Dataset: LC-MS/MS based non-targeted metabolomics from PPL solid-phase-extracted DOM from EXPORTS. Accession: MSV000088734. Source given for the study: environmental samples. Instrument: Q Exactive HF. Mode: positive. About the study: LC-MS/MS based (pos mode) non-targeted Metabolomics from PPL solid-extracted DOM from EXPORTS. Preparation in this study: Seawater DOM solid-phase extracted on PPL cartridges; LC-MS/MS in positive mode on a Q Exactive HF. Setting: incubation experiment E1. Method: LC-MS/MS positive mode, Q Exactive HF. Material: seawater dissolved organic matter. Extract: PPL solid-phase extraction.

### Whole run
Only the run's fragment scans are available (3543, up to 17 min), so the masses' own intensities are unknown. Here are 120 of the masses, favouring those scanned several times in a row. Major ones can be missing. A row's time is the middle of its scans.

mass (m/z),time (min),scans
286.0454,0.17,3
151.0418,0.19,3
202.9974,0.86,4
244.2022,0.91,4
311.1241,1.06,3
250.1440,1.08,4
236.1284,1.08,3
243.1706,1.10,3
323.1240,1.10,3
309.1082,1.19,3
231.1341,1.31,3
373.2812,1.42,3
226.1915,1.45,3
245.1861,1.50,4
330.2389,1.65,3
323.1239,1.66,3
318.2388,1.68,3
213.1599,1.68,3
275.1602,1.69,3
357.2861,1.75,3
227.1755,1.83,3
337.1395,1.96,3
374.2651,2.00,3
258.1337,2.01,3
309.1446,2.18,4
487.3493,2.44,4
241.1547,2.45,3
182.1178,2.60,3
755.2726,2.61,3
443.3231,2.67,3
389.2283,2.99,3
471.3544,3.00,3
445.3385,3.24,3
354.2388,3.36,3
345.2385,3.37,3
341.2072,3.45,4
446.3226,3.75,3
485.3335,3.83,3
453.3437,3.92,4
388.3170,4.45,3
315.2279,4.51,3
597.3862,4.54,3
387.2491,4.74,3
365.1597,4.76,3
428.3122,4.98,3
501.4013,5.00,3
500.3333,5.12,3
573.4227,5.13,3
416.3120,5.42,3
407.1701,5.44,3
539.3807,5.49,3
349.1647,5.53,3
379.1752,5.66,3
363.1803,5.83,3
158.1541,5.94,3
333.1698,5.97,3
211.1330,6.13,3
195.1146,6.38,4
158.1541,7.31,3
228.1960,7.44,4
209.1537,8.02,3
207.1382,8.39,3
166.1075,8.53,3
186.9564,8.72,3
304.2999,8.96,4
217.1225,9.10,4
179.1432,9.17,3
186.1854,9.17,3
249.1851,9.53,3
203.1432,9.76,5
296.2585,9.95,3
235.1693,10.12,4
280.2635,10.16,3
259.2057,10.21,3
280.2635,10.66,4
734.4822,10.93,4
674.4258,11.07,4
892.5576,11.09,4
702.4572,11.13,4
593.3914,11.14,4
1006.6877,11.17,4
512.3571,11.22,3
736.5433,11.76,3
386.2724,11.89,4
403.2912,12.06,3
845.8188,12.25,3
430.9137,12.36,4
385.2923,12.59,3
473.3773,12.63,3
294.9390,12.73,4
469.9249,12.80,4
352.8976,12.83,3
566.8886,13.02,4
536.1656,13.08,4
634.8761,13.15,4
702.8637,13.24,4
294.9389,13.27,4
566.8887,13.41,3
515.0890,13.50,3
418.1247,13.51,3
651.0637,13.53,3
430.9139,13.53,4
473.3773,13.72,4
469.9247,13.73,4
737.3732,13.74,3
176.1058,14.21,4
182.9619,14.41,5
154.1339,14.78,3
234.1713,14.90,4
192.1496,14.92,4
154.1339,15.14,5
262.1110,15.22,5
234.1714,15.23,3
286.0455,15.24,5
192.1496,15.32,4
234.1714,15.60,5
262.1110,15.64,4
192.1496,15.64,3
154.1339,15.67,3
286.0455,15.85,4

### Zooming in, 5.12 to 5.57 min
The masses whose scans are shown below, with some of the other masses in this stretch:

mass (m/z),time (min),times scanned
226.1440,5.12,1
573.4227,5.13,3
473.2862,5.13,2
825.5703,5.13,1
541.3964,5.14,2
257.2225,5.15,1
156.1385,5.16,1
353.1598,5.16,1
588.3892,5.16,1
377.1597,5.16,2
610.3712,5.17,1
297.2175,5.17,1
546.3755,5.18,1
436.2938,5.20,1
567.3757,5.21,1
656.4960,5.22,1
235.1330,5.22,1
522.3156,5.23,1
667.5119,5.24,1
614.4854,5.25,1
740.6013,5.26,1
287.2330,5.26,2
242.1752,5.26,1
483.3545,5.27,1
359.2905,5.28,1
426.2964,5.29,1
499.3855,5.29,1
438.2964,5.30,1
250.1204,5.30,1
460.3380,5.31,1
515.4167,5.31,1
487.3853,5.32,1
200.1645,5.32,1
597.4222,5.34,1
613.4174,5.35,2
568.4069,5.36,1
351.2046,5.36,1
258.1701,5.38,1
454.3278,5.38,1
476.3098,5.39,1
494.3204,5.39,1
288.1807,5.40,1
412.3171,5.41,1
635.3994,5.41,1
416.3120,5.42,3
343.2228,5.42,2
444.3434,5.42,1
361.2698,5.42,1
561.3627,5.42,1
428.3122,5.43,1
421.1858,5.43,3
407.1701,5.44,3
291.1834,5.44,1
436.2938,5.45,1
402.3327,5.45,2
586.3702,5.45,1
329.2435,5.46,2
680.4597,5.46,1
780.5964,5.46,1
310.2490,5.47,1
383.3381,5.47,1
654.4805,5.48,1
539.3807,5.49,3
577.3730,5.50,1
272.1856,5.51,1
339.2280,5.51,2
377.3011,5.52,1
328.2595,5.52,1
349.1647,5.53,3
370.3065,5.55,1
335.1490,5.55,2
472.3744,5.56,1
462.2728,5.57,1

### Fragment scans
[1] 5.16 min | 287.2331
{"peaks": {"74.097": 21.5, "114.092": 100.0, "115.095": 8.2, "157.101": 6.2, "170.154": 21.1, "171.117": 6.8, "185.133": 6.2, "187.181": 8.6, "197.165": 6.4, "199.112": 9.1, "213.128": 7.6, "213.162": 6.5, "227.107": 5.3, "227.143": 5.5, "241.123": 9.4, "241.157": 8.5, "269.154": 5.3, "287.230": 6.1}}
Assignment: Composition C15H31N2O3+; not identified further. Confidence 0.99.
Assigned peaks:
197.165 C11H21N2O+
187.181 C10H23N2O+
170.154 C10H20NO+
157.101 C12H13+
114.092 C6H12NO+
74.097 C4H12N+

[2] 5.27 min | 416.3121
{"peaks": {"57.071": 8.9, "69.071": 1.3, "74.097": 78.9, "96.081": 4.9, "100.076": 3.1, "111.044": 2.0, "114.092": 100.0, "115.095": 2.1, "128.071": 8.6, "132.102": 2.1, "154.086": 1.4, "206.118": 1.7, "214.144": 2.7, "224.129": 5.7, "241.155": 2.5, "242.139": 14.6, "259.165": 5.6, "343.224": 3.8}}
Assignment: Candidate ion formulas, none certain: C21H42N3O5+, score 0.54. If right, neutral C21H41N3O5, [M+H]+. If C21H42N3O5+: assigned ions: 259.165 C12H23N2O4+, 242.139 C12H20NO4+, 224.129 C12H18NO3+, 128.071 C6H10NO2+, 114.092 C6H12NO+, 96.081 C6H10N+, 74.097 C4H12N+, 57.071 C4H9+.

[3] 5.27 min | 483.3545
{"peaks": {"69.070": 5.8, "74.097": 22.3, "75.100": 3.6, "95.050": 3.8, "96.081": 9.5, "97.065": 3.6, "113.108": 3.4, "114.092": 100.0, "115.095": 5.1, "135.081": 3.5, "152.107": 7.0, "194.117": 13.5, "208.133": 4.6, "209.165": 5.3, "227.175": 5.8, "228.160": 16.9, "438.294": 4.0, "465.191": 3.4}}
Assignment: Ion formula probably C25H47N4O5+. This ion alone may not settle the call. Confidence 0.80.
Assigned peaks:
228.160 C12H22NO3+
227.175 C12H23N2O2+
209.165 C12H21N2O+
208.133 C12H18NO2+
152.107 C9H14NO+
114.092 C6H12NO+
96.081 C6H10N+
74.097 C4H12N+
69.070 C5H9+

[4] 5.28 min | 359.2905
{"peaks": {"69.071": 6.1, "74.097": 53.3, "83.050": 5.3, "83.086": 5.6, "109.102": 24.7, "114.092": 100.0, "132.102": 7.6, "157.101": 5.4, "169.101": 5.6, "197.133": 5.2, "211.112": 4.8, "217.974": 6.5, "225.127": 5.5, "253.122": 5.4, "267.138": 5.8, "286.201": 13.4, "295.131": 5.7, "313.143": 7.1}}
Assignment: Ion formula probably C19H39N2O4+. Confidence 0.72.
Assigned peaks:
197.133 C15H17+
169.101 C13H13+
157.101 C12H13+
132.102 C6H14NO2+
114.092 C6H12NO+
109.102 C8H13+
83.086 C6H11+
83.050 C5H7O+
74.097 C4H12N+
69.071 C5H9+

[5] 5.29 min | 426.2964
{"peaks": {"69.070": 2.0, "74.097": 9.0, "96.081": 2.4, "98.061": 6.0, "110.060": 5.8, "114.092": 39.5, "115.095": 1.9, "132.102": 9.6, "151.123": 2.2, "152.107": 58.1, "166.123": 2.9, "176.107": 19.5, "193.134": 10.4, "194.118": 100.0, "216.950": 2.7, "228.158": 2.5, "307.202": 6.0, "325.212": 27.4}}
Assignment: Candidate ion formulas, none certain: C22H40N3O5+, score 0.56. If right, neutral C22H39N3O5, [M+H]+. If C22H40N3O5+: assigned product ions: 307.202 C17H27N2O3+, 194.118 C11H16NO2+, 193.134 C11H17N2O+, 176.107 C11H14NO+, 152.107 C9H14NO+, 132.102 C6H14NO2+, 114.092 C6H12NO+, 110.060 C6H8NO+, 98.061 C5H8NO+, 74.097 C4H12N+.

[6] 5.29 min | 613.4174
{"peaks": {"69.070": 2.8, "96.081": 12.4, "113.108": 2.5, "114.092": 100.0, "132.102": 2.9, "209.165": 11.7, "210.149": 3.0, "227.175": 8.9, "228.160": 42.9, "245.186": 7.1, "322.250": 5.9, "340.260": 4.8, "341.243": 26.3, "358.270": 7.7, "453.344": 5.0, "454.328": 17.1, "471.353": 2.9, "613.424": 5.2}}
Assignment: Ion C31H57N4O8+, likely [M+H]+ of C31H56N4O8; structure open. Confidence 0.92.
Assigned peaks:
613.424 precursor
454.328 C24H44N3O5+
322.250 C18H32N3O2+
245.186 C12H25N2O3+
228.160 C12H22NO3+
227.175 C12H23N2O2+
209.165 C12H21N2O+
114.092 C6H12NO+
96.081 C6H10N+

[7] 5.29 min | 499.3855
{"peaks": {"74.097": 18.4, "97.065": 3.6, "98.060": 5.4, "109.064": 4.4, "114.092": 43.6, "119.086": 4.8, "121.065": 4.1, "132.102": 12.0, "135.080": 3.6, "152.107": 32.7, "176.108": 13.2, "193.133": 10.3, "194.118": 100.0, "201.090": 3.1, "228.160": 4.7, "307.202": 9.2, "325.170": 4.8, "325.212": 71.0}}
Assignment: Low-mass fragments fit 132.102 C6H14NO2+, 114.092 C6H12NO+, 98.060 C5H8NO+, 74.097 C4H12N+.

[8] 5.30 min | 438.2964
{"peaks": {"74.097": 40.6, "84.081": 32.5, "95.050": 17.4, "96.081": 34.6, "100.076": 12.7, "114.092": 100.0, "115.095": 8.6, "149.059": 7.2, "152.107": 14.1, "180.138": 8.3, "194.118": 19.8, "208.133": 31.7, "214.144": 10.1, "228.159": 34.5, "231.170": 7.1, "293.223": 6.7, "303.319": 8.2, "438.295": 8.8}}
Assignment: Ion C23H40N3O5+, likely [M+H]+ of C23H39N3O5; structure open. A better scan would help confirm this. Confidence 0.80.
Assigned peaks:
438.295 precursor
293.223 C17H29N2O2+
214.144 C11H20NO3+
208.133 C12H18NO2+
194.118 C11H16NO2+
180.138 C11H18NO+
152.107 C9H14NO+
149.059 C9H9O2+
114.092 C6H12NO+
100.076 C5H10NO+
96.081 C6H10N+
95.050 C6H7O+
84.081 C5H10N+
74.097 C4H12N+

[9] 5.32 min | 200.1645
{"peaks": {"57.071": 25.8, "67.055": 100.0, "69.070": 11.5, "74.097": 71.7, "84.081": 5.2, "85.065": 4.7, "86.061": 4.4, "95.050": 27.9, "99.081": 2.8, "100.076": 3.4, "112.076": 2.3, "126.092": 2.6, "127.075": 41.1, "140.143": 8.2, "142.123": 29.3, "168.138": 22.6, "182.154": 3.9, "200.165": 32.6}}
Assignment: Composition C11H22NO2+; not identified further. Confidence 1.00.
Assigned peaks:
200.165 precursor
168.138 C10H18NO+
142.123 C8H16NO+
140.143 C9H18N+
127.075 C7H11O2+
95.050 C6H7O+
86.061 C4H8NO+
85.065 C5H9O+
84.081 C5H10N+
74.097 C4H12N+
69.070 C5H9+
67.055 C5H7+
57.071 C4H9+

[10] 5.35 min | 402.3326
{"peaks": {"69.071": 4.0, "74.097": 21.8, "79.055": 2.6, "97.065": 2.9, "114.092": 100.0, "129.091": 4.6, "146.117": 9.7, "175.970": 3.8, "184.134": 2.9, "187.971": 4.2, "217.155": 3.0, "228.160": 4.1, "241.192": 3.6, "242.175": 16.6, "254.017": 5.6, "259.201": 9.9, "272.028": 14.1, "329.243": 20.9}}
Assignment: Low-mass fragments fit 114.092 C6H12NO+, 74.097 C4H12N+.

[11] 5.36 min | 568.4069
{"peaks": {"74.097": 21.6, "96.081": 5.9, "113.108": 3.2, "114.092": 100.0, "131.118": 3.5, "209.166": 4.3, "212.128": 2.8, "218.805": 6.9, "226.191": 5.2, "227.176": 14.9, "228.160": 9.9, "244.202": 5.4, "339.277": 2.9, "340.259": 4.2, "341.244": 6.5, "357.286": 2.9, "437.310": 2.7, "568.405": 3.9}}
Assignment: Ion formula probably C29H54N5O6+. This ion alone may not settle the call. Confidence 0.90.
Assigned peaks:
568.405 precursor
341.244 C18H33N2O4+
244.202 C12H26N3O2+
228.160 C12H22NO3+
227.176 C12H23N2O2+
226.191 C12H24N3O+
209.166 C12H21N2O+
114.092 C6H12NO+
96.081 C6H10N+
74.097 C4H12N+

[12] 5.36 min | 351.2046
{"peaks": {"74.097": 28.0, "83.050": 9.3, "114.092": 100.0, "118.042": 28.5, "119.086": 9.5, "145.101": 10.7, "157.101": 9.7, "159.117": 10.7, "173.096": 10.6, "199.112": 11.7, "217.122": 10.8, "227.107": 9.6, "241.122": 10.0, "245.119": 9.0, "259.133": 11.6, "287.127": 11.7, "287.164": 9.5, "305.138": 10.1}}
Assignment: Low-mass fragments fit 157.101 C12H13+, 119.086 C9H11+, 114.092 C6H12NO+, 83.050 C5H7O+, 74.097 C4H12N+.

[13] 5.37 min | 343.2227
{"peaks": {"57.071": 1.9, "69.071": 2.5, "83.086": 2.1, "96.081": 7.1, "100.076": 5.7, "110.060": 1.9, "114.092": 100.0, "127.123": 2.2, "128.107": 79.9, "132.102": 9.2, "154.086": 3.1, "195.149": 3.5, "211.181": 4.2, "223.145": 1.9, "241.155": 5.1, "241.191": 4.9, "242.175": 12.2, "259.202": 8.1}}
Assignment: Ion C17H31N2O5+, likely [M+H]+ of C17H30N2O5; structure open. Confidence 0.84. Likely class: Fatty Acyls.
Assigned peaks:
259.202 C13H27N2O3+
242.175 C13H24NO3+
241.155 C12H21N2O3+
211.181 C12H23N2O+
132.102 C6H14NO2+
128.107 C7H14NO+
114.092 C6H12NO+
100.076 C5H10NO+
96.081 C6H10N+

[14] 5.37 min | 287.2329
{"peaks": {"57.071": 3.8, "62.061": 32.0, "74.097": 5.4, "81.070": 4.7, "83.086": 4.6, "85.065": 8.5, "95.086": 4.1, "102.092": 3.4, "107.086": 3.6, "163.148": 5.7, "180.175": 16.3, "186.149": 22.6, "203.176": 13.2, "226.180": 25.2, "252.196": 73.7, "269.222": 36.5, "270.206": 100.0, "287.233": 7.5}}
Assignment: Ion C15H31N2O3+, likely [M+H]+ of C15H30N2O3; structure open. Confidence 0.94.
Assigned peaks:
287.233 precursor
252.196 C15H26NO2+
226.180 C13H24NO2+
203.176 C10H23N2O2+
186.149 C10H20NO2+
180.175 C12H22N+
163.148 C12H19+
95.086 C7H11+
85.065 C5H9O+
83.086 C6H11+
81.070 C6H9+
74.097 C4H12N+
62.061 C2H8NO+
Possible structures for C15H30N2O3 [M+H]+ (probability):
NC(=O)CCCCCCCCCCCC(=O)NCCO (in silico), p=13%
something else, p=87%

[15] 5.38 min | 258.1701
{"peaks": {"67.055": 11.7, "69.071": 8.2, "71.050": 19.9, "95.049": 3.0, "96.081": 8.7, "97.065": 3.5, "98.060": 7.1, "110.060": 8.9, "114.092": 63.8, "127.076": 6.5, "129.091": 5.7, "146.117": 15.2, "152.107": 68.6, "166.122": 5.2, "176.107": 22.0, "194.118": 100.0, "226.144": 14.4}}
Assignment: Composition C13H24NO4+; not identified further. Confidence 0.96.
Assigned peaks:
226.144 C12H20NO3+
194.118 C11H16NO2+
176.107 C11H14NO+
166.122 C10H16NO+
152.107 C9H14NO+
146.117 C7H16NO2+
129.091 C7H13O2+
127.076 C7H11O2+
114.092 C6H12NO+
110.060 C6H8NO+
98.060 C5H8NO+
96.081 C6H10N+
71.050 C4H7O+
69.071 C5H9+
67.055 C5H7+

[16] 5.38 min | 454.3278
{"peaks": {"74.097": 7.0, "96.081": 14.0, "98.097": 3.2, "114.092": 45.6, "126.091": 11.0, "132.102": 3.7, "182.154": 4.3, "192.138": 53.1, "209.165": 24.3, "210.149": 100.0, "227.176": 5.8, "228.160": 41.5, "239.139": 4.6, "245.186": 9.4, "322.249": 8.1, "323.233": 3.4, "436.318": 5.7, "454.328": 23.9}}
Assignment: Ion C24H44N3O5+, likely [M+H]+ of C24H43N3O5; structure open. Confidence 0.79.
Assigned peaks:
454.328 precursor
436.318 C24H42N3O4+
245.186 C12H25N2O3+
239.139 C12H19N2O3+
228.160 C12H22NO3+
227.176 C12H23N2O2+
210.149 C12H20NO2+
209.165 C12H21N2O+
192.138 C12H18NO+
182.154 C11H20NO+
126.091 C7H12NO+
114.092 C6H12NO+
96.081 C6H10N+
74.097 C4H12N+
Possible structures for C24H43N3O5 [M+H]+ (probability):
O=C1CCCCCNC(=O)CCCCCOC(=O)CCCCCNC(=O)CCCCCN1 (in silico), p=10%
something else, p=90%

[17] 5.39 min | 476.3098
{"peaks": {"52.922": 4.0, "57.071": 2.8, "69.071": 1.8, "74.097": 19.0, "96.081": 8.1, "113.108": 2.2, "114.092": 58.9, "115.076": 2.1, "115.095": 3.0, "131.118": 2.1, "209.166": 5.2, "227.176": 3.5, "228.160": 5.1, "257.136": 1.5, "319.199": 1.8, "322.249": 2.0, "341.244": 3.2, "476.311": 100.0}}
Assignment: Comes out with scan 16, and the two masses fit one molecule, C24H43N3O5, as [M+H]+ there and [M+Na]+ here. The ion is then C24H43N3NaO5+.
Assigned peaks:
476.311 precursor
341.244 C18H33N2O4+
228.160 C12H22NO3+
227.176 C12H23N2O2+
209.166 C12H21N2O+
114.092 C6H12NO+
96.081 C6H10N+
74.097 C4H12N+
57.071 C4H9+

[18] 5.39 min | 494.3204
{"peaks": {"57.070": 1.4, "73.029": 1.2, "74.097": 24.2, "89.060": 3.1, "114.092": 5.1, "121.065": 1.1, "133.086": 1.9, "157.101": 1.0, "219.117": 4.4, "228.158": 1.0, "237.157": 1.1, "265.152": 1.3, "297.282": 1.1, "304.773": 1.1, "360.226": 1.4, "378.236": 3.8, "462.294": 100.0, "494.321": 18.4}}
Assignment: Low-mass fragments fit 114.092 C6H12NO+, 74.097 C4H12N+.

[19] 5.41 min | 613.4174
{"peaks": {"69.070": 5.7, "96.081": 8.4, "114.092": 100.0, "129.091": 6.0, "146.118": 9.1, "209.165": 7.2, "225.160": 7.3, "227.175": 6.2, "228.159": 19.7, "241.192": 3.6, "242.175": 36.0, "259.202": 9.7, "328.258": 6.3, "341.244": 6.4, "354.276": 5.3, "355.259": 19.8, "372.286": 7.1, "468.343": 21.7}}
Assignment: Ion C31H57N4O8+, likely [M+H]+ of C31H56N4O8; structure open. Confidence 0.97.
Assigned peaks:
355.259 C19H35N2O4+
354.276 C19H36N3O3+
341.244 C18H33N2O4+
259.202 C13H27N2O3+
228.159 C12H22NO3+
225.160 C12H21N2O2+
209.165 C12H21N2O+
146.118 C7H16NO2+
129.091 C7H13O2+
114.092 C6H12NO+
96.081 C6H10N+
69.070 C5H9+

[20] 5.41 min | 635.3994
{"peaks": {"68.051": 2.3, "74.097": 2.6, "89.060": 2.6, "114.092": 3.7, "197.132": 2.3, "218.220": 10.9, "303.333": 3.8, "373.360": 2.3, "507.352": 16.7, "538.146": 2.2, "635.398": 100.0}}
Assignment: Comes out with scan 6, and the two masses fit one molecule, C31H56N4O8, as [M+H]+ there and [M+Na]+ here. That would make the ion C31H56N4NaO8+.
Assigned peaks:
635.398 precursor
507.352 C25H48N4NaO5+
373.360 C25H45N2+
114.092 C6H12NO+
74.097 C4H12N+

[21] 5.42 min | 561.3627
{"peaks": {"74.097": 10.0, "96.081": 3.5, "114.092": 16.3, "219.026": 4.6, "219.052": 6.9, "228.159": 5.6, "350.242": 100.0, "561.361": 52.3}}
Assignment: Low-mass fragments fit 114.092 C6H12NO+, 74.097 C4H12N+.

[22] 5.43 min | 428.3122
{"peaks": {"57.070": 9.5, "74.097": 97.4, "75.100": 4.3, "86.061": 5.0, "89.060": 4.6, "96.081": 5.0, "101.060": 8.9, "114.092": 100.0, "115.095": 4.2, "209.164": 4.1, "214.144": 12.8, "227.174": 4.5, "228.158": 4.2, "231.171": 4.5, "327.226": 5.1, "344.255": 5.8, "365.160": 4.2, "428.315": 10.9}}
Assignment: Ion C22H42N3O5+, likely [M+H]+ of C22H41N3O5; structure open. A better scan would help confirm this. Confidence 0.87.
Assigned peaks:
428.315 precursor
344.255 C17H34N3O4+
231.171 C11H23N2O3+
214.144 C11H20NO3+
114.092 C6H12NO+
101.060 C5H9O2+
96.081 C6H10N+
86.061 C4H8NO+
74.097 C4H12N+
57.070 C4H9+

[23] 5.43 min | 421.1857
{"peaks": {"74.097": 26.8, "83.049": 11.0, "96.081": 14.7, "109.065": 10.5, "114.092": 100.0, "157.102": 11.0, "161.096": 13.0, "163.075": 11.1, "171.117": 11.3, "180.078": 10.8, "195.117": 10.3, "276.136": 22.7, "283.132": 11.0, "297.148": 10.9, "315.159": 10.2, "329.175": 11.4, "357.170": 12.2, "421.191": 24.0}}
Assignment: Ion formula probably C22H29O8+. This ion alone may not settle the call.

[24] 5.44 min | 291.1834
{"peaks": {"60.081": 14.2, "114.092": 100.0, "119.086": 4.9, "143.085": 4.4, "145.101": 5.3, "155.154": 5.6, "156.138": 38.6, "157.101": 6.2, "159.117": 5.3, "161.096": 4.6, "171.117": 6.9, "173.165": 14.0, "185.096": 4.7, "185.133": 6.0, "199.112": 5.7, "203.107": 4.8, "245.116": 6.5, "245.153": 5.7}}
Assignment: Low-mass fragments fit 171.117 C13H15+, 159.117 C12H15+, 156.138 C9H18NO+, 155.154 C9H19N2+, 114.092 C6H12NO+.

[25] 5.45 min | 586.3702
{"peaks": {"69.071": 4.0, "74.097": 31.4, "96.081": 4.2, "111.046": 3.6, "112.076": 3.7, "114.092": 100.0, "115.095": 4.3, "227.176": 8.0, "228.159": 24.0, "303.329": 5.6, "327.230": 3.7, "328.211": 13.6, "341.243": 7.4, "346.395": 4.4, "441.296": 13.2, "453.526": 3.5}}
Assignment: Low-mass fragments fit 114.092 C6H12NO+, 74.097 C4H12N+.

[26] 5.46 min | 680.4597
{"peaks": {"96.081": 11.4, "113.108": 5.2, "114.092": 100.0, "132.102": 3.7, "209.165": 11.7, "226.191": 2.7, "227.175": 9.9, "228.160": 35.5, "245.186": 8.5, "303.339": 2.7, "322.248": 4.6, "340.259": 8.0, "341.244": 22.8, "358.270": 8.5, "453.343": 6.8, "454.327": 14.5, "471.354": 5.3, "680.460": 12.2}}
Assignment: Low-mass fragments fit 114.092 C6H12NO+, 113.108 C6H13N2+, 96.081 C6H10N+.

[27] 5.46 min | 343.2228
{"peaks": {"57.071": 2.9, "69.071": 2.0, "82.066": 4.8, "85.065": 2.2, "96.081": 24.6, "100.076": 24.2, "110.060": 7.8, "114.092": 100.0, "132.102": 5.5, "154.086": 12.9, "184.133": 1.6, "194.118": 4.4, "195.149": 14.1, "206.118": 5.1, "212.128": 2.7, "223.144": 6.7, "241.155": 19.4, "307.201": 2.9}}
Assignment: Ion C17H31N2O5+, likely [M+H]+ of C17H30N2O5; structure open. Confidence 0.93. Likely class: Carboxylic acids and derivatives.
Assigned peaks:
241.155 C12H21N2O3+
223.144 C12H19N2O2+
195.149 C11H19N2O+
194.118 C11H16NO2+
154.086 C8H12NO2+
132.102 C6H14NO2+
114.092 C6H12NO+
110.060 C6H8NO+
100.076 C5H10NO+
96.081 C6H10N+
82.066 C5H8N+

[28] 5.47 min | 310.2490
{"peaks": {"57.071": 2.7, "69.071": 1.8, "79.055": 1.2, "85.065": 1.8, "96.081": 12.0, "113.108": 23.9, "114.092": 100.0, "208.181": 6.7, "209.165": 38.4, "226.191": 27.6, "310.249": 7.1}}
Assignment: Ion C17H32N3O2+, likely [M+H]+ of C17H31N3O2; structure open. Confidence 0.98.
Assigned peaks:
310.249 precursor
226.191 C12H24N3O+
209.165 C12H21N2O+
208.181 C12H22N3+
114.092 C6H12NO+
113.108 C6H13N2+
96.081 C6H10N+

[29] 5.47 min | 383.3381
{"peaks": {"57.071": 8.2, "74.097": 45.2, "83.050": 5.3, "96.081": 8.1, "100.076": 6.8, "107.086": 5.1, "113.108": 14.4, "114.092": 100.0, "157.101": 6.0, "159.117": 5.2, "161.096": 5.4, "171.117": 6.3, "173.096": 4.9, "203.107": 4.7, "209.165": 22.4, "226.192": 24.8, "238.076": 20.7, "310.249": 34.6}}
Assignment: Low-mass fragments fit 171.117 C13H15+, 159.117 C12H15+, 114.092 C6H12NO+, 113.108 C6H13N2+, 107.086 C8H11+, 100.076 C5H10NO+, 96.081 C6H10N+, 83.050 C5H7O+, 74.097 C4H12N+.

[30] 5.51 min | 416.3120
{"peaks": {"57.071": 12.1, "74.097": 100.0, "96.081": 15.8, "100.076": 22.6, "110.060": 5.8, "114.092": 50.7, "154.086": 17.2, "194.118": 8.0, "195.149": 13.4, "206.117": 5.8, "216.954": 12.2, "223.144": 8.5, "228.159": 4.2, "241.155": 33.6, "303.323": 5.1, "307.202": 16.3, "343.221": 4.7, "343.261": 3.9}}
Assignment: Composition C21H42N3O5+; not identified further. This ion alone may not settle the call. Confidence 0.95.
Assigned peaks:
241.155 C12H21N2O3+
223.144 C12H19N2O2+
195.149 C11H19N2O+
194.118 C11H16NO2+
154.086 C8H12NO2+
114.092 C6H12NO+
110.060 C6H8NO+
100.076 C5H10NO+
96.081 C6H10N+
74.097 C4H12N+
57.071 C4H9+

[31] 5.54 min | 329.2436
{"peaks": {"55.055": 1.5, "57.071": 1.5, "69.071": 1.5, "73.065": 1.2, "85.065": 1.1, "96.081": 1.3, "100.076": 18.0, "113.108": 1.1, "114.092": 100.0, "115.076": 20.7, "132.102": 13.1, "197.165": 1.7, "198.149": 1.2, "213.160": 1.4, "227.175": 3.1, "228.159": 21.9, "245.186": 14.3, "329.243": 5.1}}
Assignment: Ion C17H33N2O4+, likely [M+H]+ of C17H32N2O4; structure open. Confidence 0.97. Likely class: Fatty Acyls.
Assigned peaks:
329.243 precursor
245.186 C12H25N2O3+
228.159 C12H22NO3+
132.102 C6H14NO2+
115.076 C6H11O2+
114.092 C6H12NO+
100.076 C5H10NO+
Possible structures for C17H32N2O4 [M+H]+ (probability):
CCCCC(=O)NCCCCCC(=O)NCCCCCC(=O)O (in silico), p=10%
CC(C)CC(=O)NCCCCCC(=O)NCCCCCC(=O)O (in silico), p=5%
something else, p=85%

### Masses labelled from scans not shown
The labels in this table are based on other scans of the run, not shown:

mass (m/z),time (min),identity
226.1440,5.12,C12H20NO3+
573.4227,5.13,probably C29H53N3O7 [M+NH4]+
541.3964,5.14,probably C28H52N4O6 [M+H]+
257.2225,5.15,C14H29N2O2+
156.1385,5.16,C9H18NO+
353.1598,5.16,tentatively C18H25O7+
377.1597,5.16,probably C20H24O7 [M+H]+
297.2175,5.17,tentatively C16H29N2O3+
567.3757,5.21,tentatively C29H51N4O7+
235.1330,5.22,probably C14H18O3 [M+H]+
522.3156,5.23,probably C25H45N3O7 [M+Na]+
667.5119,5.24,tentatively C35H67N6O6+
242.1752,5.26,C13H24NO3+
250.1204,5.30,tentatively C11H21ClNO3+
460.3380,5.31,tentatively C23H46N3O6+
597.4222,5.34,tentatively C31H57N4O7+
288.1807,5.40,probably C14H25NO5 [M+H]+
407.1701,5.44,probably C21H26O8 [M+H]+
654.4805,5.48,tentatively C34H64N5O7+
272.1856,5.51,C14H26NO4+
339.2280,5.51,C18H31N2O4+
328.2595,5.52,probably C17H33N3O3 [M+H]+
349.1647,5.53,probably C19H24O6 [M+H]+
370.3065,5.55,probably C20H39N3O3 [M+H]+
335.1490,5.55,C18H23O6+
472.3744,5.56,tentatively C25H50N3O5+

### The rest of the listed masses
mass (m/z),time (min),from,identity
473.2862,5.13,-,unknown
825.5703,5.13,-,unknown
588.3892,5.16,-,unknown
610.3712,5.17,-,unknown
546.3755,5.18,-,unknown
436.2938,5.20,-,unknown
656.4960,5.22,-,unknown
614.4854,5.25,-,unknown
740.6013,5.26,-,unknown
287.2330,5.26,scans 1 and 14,probably C15H30N2O3 [M+H]+
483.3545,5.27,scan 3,tentatively C25H47N4O5+
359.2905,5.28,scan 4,tentatively C19H39N2O4+
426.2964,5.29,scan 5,unknown
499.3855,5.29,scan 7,unknown
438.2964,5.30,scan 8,probably C23H39N3O5 [M+H]+
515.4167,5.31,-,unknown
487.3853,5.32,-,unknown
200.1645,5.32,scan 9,C11H22NO2+
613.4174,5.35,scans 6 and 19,probably C31H56N4O8 [M+H]+
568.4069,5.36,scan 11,tentatively C29H54N5O6+
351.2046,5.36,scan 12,unknown
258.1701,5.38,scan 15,C13H24NO4+
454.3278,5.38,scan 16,probably C24H43N3O5 [M+H]+
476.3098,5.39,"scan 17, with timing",probably [M+Na]+ of the molecule that gives 454.3278 (C24H43N3O5)
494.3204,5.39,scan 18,unknown
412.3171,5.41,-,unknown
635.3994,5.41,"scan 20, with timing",probably [M+Na]+ of the molecule that gives 613.4174 (C31H56N4O8)
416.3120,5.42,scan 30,probably C21H42N3O5+
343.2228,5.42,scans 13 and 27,probably C17H30N2O5 [M+H]+
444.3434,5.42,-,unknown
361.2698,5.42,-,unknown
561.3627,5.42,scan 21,unknown
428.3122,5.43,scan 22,probably C22H41N3O5 [M+H]+
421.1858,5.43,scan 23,tentatively C22H29O8+
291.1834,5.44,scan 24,unknown
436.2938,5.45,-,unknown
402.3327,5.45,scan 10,unknown
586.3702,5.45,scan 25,unknown
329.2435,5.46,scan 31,probably C17H32N2O4 [M+H]+
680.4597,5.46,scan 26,unknown
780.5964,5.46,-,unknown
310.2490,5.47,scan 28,probably C17H31N3O2 [M+H]+
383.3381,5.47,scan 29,unknown
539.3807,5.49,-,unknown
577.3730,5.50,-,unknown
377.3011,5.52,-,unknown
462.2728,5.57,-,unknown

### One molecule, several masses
- At 5.35 min, 2 masses probably come from one molecule, C31H56N4O8: 613.4174 [M+H]+ and 635.3994 [M+Na]+.
- At 5.38 min, 2 masses probably come from one molecule, C24H43N3O5: 454.3278 [M+H]+ and 476.3098 [M+Na]+.